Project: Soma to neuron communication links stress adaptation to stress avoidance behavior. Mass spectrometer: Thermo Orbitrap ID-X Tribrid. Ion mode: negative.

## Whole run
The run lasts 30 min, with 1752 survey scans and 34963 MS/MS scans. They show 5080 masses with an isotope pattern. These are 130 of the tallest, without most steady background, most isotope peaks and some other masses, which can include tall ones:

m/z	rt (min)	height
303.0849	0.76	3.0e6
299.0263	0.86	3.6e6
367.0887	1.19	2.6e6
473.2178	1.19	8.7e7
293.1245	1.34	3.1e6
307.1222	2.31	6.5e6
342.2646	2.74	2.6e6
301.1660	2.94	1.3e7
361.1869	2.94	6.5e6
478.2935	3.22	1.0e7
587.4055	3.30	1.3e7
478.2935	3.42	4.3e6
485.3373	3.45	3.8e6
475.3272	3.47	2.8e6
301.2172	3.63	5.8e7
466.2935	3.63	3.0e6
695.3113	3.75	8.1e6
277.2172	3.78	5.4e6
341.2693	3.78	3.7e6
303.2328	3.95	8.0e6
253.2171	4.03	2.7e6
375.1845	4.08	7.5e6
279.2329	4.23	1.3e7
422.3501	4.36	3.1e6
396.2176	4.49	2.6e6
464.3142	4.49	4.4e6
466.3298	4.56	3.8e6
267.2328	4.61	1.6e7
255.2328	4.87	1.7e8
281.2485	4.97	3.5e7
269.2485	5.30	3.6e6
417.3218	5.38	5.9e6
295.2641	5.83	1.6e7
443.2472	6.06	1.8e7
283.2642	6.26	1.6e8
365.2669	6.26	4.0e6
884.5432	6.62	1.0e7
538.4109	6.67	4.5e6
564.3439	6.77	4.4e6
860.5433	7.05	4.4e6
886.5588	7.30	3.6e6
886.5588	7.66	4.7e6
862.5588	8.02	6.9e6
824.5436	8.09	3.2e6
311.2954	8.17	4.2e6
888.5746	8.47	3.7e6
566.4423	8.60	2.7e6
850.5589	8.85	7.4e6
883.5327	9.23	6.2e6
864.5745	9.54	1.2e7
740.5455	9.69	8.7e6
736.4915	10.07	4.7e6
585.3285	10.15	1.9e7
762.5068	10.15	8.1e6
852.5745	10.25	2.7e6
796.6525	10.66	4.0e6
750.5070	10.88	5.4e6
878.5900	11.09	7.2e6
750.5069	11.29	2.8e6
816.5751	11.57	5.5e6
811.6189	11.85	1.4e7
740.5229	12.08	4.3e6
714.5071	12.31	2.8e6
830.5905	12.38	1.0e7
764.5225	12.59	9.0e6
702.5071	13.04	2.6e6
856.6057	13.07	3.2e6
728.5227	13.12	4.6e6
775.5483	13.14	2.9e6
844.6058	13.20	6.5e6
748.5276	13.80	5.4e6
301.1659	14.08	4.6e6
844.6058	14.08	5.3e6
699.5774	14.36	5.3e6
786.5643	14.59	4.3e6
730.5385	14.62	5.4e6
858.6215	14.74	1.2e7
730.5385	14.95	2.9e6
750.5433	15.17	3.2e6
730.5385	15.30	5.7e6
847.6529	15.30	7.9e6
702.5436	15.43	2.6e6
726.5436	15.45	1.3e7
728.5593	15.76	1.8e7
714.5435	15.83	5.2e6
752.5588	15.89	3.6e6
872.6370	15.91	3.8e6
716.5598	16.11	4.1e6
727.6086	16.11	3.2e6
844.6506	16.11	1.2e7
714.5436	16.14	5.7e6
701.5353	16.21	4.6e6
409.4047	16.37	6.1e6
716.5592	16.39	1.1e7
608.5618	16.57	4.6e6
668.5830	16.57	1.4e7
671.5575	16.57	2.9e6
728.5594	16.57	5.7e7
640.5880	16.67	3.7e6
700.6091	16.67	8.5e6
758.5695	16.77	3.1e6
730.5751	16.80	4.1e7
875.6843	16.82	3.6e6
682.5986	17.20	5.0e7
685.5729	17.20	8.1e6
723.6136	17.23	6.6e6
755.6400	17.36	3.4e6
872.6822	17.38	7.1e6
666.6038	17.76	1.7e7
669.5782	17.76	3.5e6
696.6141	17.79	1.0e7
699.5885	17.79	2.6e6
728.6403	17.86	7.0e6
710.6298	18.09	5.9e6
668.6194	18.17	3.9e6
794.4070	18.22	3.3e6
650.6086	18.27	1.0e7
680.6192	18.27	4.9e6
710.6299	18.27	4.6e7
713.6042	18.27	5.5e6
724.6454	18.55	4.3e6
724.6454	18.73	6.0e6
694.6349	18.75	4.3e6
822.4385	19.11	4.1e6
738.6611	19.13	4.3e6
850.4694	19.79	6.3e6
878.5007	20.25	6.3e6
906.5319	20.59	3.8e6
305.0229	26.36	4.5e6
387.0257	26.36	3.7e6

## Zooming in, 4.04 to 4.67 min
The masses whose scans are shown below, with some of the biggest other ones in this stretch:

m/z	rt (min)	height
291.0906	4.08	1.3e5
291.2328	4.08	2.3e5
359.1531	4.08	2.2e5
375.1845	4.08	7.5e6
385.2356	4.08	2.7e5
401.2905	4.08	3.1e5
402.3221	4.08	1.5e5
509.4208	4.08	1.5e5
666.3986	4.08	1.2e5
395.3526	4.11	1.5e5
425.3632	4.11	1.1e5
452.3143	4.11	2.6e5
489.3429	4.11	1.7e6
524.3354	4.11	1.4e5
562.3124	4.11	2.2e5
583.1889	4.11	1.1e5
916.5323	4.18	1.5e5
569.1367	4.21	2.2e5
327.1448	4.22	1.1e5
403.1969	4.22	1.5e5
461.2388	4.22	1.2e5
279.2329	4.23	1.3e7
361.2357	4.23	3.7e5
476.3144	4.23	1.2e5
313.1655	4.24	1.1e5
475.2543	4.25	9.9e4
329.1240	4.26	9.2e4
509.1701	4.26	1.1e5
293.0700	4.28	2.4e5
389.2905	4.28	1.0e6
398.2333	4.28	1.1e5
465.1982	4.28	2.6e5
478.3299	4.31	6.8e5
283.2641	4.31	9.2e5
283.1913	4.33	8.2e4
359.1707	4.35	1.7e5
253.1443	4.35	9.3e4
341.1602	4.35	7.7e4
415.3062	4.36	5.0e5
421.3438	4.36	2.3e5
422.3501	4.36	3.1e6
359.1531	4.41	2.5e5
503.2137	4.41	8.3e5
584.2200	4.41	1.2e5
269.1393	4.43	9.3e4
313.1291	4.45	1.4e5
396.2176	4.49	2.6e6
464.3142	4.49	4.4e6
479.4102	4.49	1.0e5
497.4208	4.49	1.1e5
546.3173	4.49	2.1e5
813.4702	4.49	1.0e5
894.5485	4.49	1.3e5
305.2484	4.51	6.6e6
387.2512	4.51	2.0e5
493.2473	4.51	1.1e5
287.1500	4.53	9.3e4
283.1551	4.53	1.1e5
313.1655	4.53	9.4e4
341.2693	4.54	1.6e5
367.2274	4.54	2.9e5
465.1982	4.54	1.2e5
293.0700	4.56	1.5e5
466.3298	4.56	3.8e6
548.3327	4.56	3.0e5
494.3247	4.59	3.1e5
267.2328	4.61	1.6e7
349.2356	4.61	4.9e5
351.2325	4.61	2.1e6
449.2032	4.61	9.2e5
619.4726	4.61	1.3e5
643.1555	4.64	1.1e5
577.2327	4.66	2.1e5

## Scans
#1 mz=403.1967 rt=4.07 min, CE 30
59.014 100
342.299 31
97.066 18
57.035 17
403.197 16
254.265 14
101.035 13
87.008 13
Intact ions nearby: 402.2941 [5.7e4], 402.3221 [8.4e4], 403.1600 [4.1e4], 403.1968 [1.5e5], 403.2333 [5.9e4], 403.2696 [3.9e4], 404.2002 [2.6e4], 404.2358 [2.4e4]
Ion formula C19H31O9-; adduct and structure open. A better scan would help confirm this. Confidence 0.98. The spectrum may be mixed.
Peak assignments:
403.197: precursor
97.066: C6H9O-
87.008: C3H3O3-
59.014: C2H3O2-
57.035: C3H5O-

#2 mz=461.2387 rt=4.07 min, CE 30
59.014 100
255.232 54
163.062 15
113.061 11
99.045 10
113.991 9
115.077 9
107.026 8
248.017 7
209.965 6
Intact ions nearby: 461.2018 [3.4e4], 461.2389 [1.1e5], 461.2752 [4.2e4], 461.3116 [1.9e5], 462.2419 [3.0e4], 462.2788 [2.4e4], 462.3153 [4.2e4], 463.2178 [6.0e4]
Best ion formula, uncertain: C22H37O10-. This ion alone may not settle the call. Confidence 0.77. The spectrum may be mixed.
Peak assignments:
163.062: C6H11O5-
115.077: C6H11O2-
113.061: C6H9O2-
99.045: C5H7O2-
59.014: C2H3O2-

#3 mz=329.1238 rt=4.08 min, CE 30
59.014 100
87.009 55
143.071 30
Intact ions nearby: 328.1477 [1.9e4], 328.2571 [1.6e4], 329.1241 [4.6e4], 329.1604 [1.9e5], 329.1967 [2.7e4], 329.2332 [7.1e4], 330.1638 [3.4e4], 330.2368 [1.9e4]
Ion formula C15H21O8-; adduct and structure open. A better scan would help confirm this. Confidence 0.92. The spectrum may be mixed.
Peak assignments:
143.071: C7H11O3-
87.009: C3H3O3-
59.014: C2H3O2-

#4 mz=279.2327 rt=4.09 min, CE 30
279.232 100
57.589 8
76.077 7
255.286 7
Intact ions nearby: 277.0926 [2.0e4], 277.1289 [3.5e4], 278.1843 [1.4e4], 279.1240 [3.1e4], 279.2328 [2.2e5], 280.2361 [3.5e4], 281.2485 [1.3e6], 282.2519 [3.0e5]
Best ion formula, uncertain: C18H31O2-. A better scan would help confirm this.

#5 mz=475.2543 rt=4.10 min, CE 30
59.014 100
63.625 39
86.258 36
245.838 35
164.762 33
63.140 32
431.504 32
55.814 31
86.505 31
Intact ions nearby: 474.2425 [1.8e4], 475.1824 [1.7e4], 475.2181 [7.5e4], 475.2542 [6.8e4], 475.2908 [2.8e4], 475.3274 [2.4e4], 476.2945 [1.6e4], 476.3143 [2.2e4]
Ion formula C23H39O10-; adduct and structure open. This ion alone may not settle the call. Much of the strong signal is not assigned to this ion. The spectrum may be mixed.

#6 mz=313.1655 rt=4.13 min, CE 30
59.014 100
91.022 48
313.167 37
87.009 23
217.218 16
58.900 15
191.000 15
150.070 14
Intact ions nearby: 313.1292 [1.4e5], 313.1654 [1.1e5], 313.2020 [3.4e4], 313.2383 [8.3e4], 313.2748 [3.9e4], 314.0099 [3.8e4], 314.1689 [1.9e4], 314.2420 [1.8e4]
Best ion formula, uncertain: C16H25O6-. A better scan would help confirm this. Confidence 0.81. The spectrum may be mixed.
Peak assignments:
313.167: precursor
87.009: C3H3O3-
59.014: C2H3O2-

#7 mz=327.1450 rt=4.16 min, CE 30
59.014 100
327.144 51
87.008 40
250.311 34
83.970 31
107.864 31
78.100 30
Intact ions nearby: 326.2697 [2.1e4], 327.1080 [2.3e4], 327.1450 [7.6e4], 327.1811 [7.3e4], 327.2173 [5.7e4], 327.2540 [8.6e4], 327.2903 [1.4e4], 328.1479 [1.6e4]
Best ion formula, uncertain: C16H23O7-. A better scan would help confirm this. Confidence 0.79. The spectrum may be mixed.
Peak assignments:
327.144: precursor
87.008: C3H3O3-
59.014: C2H3O2-

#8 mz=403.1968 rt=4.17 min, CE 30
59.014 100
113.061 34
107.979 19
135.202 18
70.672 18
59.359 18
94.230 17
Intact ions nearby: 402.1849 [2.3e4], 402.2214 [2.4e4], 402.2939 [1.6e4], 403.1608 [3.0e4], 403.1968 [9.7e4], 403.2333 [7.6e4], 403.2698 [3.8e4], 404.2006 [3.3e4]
Best ion formula, uncertain: C19H31O9-. Confidence 0.84. The spectrum may be mixed.
Peak assignments:
113.061: C6H9O2-
59.014: C2H3O2-

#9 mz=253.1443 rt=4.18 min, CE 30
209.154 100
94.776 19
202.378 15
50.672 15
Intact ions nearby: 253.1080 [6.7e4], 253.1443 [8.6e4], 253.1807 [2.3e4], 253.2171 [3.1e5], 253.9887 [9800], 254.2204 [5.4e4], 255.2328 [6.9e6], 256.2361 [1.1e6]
C14H21O4-; most likely C14H22O4 as [M-H]-. No structure assigned. A better scan would help confirm this. Confidence 0.81. The spectrum may be mixed.
Possible structures for C14H22O4 [M-H]- (probability):
C=C1C(=O)OC(CCCCCCCC)C1C(=O)O (23%)
4-methyl-2-octyl-5-oxo-2H-furan-3-carboxylic acid, CCCCCCCCC1OC(=O)C(C)=C1C(=O)O (4%)
something else (73%)
Peak assignments:
209.154: C13H21O2- (loss of CO2)

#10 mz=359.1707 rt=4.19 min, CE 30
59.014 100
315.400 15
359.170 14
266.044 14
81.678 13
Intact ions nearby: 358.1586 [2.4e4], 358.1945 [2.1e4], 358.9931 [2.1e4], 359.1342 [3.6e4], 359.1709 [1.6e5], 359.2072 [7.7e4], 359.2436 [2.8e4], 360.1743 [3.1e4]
Ion formula C17H27O8-; adduct and structure open. A better scan would help confirm this. Confidence 0.96.
Peak assignments:
359.170: precursor
59.014: C2H3O2-

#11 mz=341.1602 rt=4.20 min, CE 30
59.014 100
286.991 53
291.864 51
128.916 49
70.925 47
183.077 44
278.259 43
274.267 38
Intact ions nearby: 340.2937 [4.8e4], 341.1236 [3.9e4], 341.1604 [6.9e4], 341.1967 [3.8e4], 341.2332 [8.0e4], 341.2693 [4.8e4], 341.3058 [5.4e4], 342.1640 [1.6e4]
Best ion formula, uncertain: C17H25O7-. A better scan would help confirm this. The spectrum may be mixed.

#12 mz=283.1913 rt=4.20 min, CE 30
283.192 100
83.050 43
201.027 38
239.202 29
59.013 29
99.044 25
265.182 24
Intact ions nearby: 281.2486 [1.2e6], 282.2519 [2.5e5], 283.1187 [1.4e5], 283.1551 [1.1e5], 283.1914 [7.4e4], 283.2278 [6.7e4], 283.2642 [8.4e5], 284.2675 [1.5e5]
Ion formula C16H27O4-; adduct and structure open. A better scan would help confirm this. Confidence 0.94. The spectrum may be mixed.
Peak assignments:
283.192: precursor
239.202: C15H27O2- (loss of CO2)
99.044: C5H7O2-
83.050: C5H7O-
59.013: C2H3O2-

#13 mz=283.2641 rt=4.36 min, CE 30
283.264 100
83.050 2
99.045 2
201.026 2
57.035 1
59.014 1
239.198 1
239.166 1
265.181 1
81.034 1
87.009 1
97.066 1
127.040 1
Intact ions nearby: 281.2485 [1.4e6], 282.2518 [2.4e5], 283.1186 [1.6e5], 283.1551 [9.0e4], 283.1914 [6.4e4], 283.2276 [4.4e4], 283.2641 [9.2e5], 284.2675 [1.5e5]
C18H35O2-; most likely C18H36O2 as [M-H]-. No structure assigned. Confidence 0.92.
Peak assignments:
283.264: precursor
99.045: C5H7O2-
97.066: C6H9O-
83.050: C5H7O-
81.034: C5H5O-
59.014: C2H3O2-
57.035: C3H5O-

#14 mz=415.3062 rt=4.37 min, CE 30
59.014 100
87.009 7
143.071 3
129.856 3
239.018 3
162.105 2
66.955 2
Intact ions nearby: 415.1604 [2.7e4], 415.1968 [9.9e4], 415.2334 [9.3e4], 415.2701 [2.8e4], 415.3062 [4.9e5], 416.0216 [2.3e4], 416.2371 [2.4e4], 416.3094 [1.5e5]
Best ion formula, uncertain: C23H43O6-. Confidence 0.65.
Peak assignments:
87.009: C3H3O3-
59.014: C2H3O2-

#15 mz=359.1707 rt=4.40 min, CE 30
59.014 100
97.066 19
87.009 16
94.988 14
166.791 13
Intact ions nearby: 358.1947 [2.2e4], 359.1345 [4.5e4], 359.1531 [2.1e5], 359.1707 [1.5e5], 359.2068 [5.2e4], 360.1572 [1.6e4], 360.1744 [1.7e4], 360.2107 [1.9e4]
Ion formula C17H27O8-; adduct and structure open. Confidence 0.90.
Peak assignments:
97.066: C6H9O-
87.009: C3H3O3-
59.014: C2H3O2-

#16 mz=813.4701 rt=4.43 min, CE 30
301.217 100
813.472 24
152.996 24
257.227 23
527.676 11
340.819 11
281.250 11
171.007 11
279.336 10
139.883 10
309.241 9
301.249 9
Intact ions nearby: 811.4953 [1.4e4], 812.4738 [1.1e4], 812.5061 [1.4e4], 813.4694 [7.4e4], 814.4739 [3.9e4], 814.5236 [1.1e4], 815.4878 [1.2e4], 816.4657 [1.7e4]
Fragments are those of a phosphatidylglycerol (or its isomer BMP). Mass fits PG 20:5_20:5, C46H71O10P, as [M-H]-. Chain lengths come from the fragments; sn-positions and double-bond positions are open.
Peak assignments:
813.472: precursor
301.217: C20H29O2-
281.250: C18H33O2-
257.227: C19H29-
152.996: C3H6O5P-

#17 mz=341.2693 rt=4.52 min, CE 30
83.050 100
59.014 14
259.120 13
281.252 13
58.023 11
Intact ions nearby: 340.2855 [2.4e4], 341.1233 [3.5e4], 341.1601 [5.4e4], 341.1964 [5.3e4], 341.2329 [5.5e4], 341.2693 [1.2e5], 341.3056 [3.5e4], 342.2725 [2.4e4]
Ion formula C20H37O4-; adduct and structure open. Confidence 0.99.
Peak assignments:
83.050: C5H7O-
59.014: C2H3O2-

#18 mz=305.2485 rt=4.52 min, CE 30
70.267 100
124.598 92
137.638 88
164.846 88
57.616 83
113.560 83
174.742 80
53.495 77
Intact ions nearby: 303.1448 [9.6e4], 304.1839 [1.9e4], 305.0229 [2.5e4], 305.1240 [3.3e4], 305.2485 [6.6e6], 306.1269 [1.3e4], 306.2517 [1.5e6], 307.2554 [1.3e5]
Ion formula C20H33O2-; adduct and structure open. A better scan would help confirm this. Much of the strong signal is not assigned to this ion.

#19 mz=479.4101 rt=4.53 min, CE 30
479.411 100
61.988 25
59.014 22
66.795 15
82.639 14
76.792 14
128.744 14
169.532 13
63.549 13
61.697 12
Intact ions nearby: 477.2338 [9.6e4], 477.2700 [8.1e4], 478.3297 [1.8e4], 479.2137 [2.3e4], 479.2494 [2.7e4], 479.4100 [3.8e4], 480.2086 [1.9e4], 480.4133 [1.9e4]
Best ion formula, uncertain: C30H55O4-. This ion alone may not settle the call. The spectrum may be mixed.

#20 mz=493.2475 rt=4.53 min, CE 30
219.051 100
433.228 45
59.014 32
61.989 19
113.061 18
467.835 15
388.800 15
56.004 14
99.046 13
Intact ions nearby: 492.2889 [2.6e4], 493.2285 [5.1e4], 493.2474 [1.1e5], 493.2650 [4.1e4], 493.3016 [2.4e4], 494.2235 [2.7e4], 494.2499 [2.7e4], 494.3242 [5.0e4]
Losses from the precursor: C2H4O2 to 433.228. No confident formula. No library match. The spectrum may be mixed.

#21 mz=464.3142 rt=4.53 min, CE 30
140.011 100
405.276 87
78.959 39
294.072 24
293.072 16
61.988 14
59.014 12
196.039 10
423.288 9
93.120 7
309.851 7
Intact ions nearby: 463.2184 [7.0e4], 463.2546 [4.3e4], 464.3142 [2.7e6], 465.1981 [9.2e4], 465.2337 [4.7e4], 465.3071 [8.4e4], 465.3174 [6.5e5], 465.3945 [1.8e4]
Best ion formula, uncertain: C23H47NO6P-. Confidence 0.88.
Peak assignments:
423.288: C21H44O6P- (loss of C2H3N)
405.276: C21H42O5P- (loss of C2H5NO)
140.011: C2H7NO4P-
78.959: O3P-
59.014: C2H3O2-

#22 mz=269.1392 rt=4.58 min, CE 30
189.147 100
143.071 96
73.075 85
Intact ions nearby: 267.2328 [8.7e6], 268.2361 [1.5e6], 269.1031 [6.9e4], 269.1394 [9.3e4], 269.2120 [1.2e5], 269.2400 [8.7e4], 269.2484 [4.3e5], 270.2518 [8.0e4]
Best ion formula, uncertain: C14H21O5-. The spectrum may be mixed.

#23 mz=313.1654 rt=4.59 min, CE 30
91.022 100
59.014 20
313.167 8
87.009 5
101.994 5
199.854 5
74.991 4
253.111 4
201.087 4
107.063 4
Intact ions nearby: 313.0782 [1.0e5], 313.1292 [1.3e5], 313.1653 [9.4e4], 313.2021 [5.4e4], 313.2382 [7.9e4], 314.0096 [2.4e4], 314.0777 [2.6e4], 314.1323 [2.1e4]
Best ion formula, uncertain: C16H25O6-. A better scan would help confirm this. Much of the strong signal is not assigned to this ion. The spectrum may be mixed.

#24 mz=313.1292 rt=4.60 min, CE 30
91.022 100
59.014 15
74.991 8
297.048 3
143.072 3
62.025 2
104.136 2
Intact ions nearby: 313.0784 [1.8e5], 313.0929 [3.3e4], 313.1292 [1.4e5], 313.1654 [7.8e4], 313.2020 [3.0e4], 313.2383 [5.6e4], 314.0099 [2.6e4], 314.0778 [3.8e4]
Ion formula C15H21O7-; adduct and structure open. This ion alone may not settle the call. Much of the strong signal is not assigned to this ion. The spectrum may be mixed.

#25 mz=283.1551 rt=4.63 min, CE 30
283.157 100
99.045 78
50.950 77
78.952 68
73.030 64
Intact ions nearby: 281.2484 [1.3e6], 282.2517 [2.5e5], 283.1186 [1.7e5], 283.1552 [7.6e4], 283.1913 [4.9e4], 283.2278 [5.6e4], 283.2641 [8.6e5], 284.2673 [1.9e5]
Best ion formula, uncertain: C15H23O5-. The spectrum may be mixed.

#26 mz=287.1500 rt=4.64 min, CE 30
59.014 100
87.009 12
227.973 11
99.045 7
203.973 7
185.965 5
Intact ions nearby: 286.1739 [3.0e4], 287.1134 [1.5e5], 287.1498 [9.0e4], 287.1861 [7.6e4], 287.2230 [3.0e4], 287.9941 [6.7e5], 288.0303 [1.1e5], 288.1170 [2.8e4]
Best ion formula, uncertain: C14H23O6-. Confidence 0.57. The spectrum may be mixed.
Peak assignments:
99.045: C5H7O2-
87.009: C3H3O3-
59.014: C2H3O2-

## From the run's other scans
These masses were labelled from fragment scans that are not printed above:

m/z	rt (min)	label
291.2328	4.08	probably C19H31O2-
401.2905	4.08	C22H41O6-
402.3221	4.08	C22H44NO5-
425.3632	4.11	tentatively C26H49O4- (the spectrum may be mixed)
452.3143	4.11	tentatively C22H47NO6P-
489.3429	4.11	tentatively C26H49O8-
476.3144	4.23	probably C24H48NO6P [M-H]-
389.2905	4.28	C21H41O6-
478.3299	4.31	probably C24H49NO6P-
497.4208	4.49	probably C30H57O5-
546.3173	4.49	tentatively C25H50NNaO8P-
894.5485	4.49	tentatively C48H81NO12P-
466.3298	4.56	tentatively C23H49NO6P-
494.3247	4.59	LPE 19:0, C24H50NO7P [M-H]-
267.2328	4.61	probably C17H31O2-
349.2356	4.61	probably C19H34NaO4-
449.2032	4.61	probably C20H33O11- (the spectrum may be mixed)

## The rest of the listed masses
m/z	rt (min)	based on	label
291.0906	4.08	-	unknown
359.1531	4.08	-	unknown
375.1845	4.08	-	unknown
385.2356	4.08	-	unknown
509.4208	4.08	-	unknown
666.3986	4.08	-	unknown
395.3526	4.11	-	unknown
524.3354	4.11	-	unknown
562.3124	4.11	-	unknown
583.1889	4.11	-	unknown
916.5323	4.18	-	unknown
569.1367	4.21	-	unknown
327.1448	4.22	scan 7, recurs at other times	tentatively C16H23O7- (the spectrum may be mixed) (perhaps background, or a peak's tail)
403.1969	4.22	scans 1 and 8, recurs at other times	probably C19H31O9- (the spectrum may be mixed) (perhaps background, or a peak's tail)
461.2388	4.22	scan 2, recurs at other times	tentatively C22H37O10- (the spectrum may be mixed) (perhaps background, or a peak's tail)
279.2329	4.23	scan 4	tentatively C18H31O2-
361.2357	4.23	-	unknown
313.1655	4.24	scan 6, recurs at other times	tentatively C16H25O6- (the spectrum may be mixed) (perhaps background, or a peak's tail)
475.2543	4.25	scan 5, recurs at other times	probably C23H39O10- (the spectrum may be mixed) (perhaps background, or a peak's tail)
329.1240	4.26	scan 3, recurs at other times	probably C15H21O8- (the spectrum may be mixed) (perhaps background, or a peak's tail)
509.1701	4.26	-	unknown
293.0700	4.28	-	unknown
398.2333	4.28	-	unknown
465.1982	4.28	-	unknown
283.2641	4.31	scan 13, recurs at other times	probably C18H36O2 [M-H]- (perhaps background, or a peak's tail)
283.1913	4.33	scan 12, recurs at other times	probably C16H27O4- (the spectrum may be mixed) (perhaps background, or a peak's tail)
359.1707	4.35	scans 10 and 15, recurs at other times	probably C17H27O8- (perhaps background, or a peak's tail)
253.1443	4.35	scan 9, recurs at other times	probably C14H22O4 [M-H]- (the spectrum may be mixed) (perhaps background, or a peak's tail)
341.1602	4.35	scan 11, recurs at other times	tentatively C17H25O7- (the spectrum may be mixed) (perhaps background, or a peak's tail)
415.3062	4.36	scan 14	tentatively C23H43O6-
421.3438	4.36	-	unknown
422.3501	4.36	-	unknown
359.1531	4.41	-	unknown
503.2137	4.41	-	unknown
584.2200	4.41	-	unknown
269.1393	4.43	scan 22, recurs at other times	tentatively C14H21O5- (the spectrum may be mixed) (perhaps background, or a peak's tail)
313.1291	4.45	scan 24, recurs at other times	probably C15H21O7- (the spectrum may be mixed) (perhaps background, or a peak's tail)
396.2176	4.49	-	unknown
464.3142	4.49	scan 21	tentatively C23H47NO6P-
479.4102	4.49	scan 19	tentatively C30H55O4- (the spectrum may be mixed)
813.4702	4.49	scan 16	PG 20:5_20:5 or its isomer BMP, C46H71O10P [M-H]-
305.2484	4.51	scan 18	probably C20H33O2- (the spectrum may be mixed)
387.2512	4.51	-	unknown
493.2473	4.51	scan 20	unknown
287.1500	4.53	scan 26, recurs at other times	tentatively C14H23O6- (the spectrum may be mixed) (perhaps background, or a peak's tail)
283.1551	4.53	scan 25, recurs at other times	tentatively C15H23O5- (the spectrum may be mixed) (perhaps background, or a peak's tail)
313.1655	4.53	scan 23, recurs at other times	tentatively C16H25O6- (the spectrum may be mixed) (perhaps background, or a peak's tail)
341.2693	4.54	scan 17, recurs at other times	C20H37O4- (perhaps background, or a peak's tail)
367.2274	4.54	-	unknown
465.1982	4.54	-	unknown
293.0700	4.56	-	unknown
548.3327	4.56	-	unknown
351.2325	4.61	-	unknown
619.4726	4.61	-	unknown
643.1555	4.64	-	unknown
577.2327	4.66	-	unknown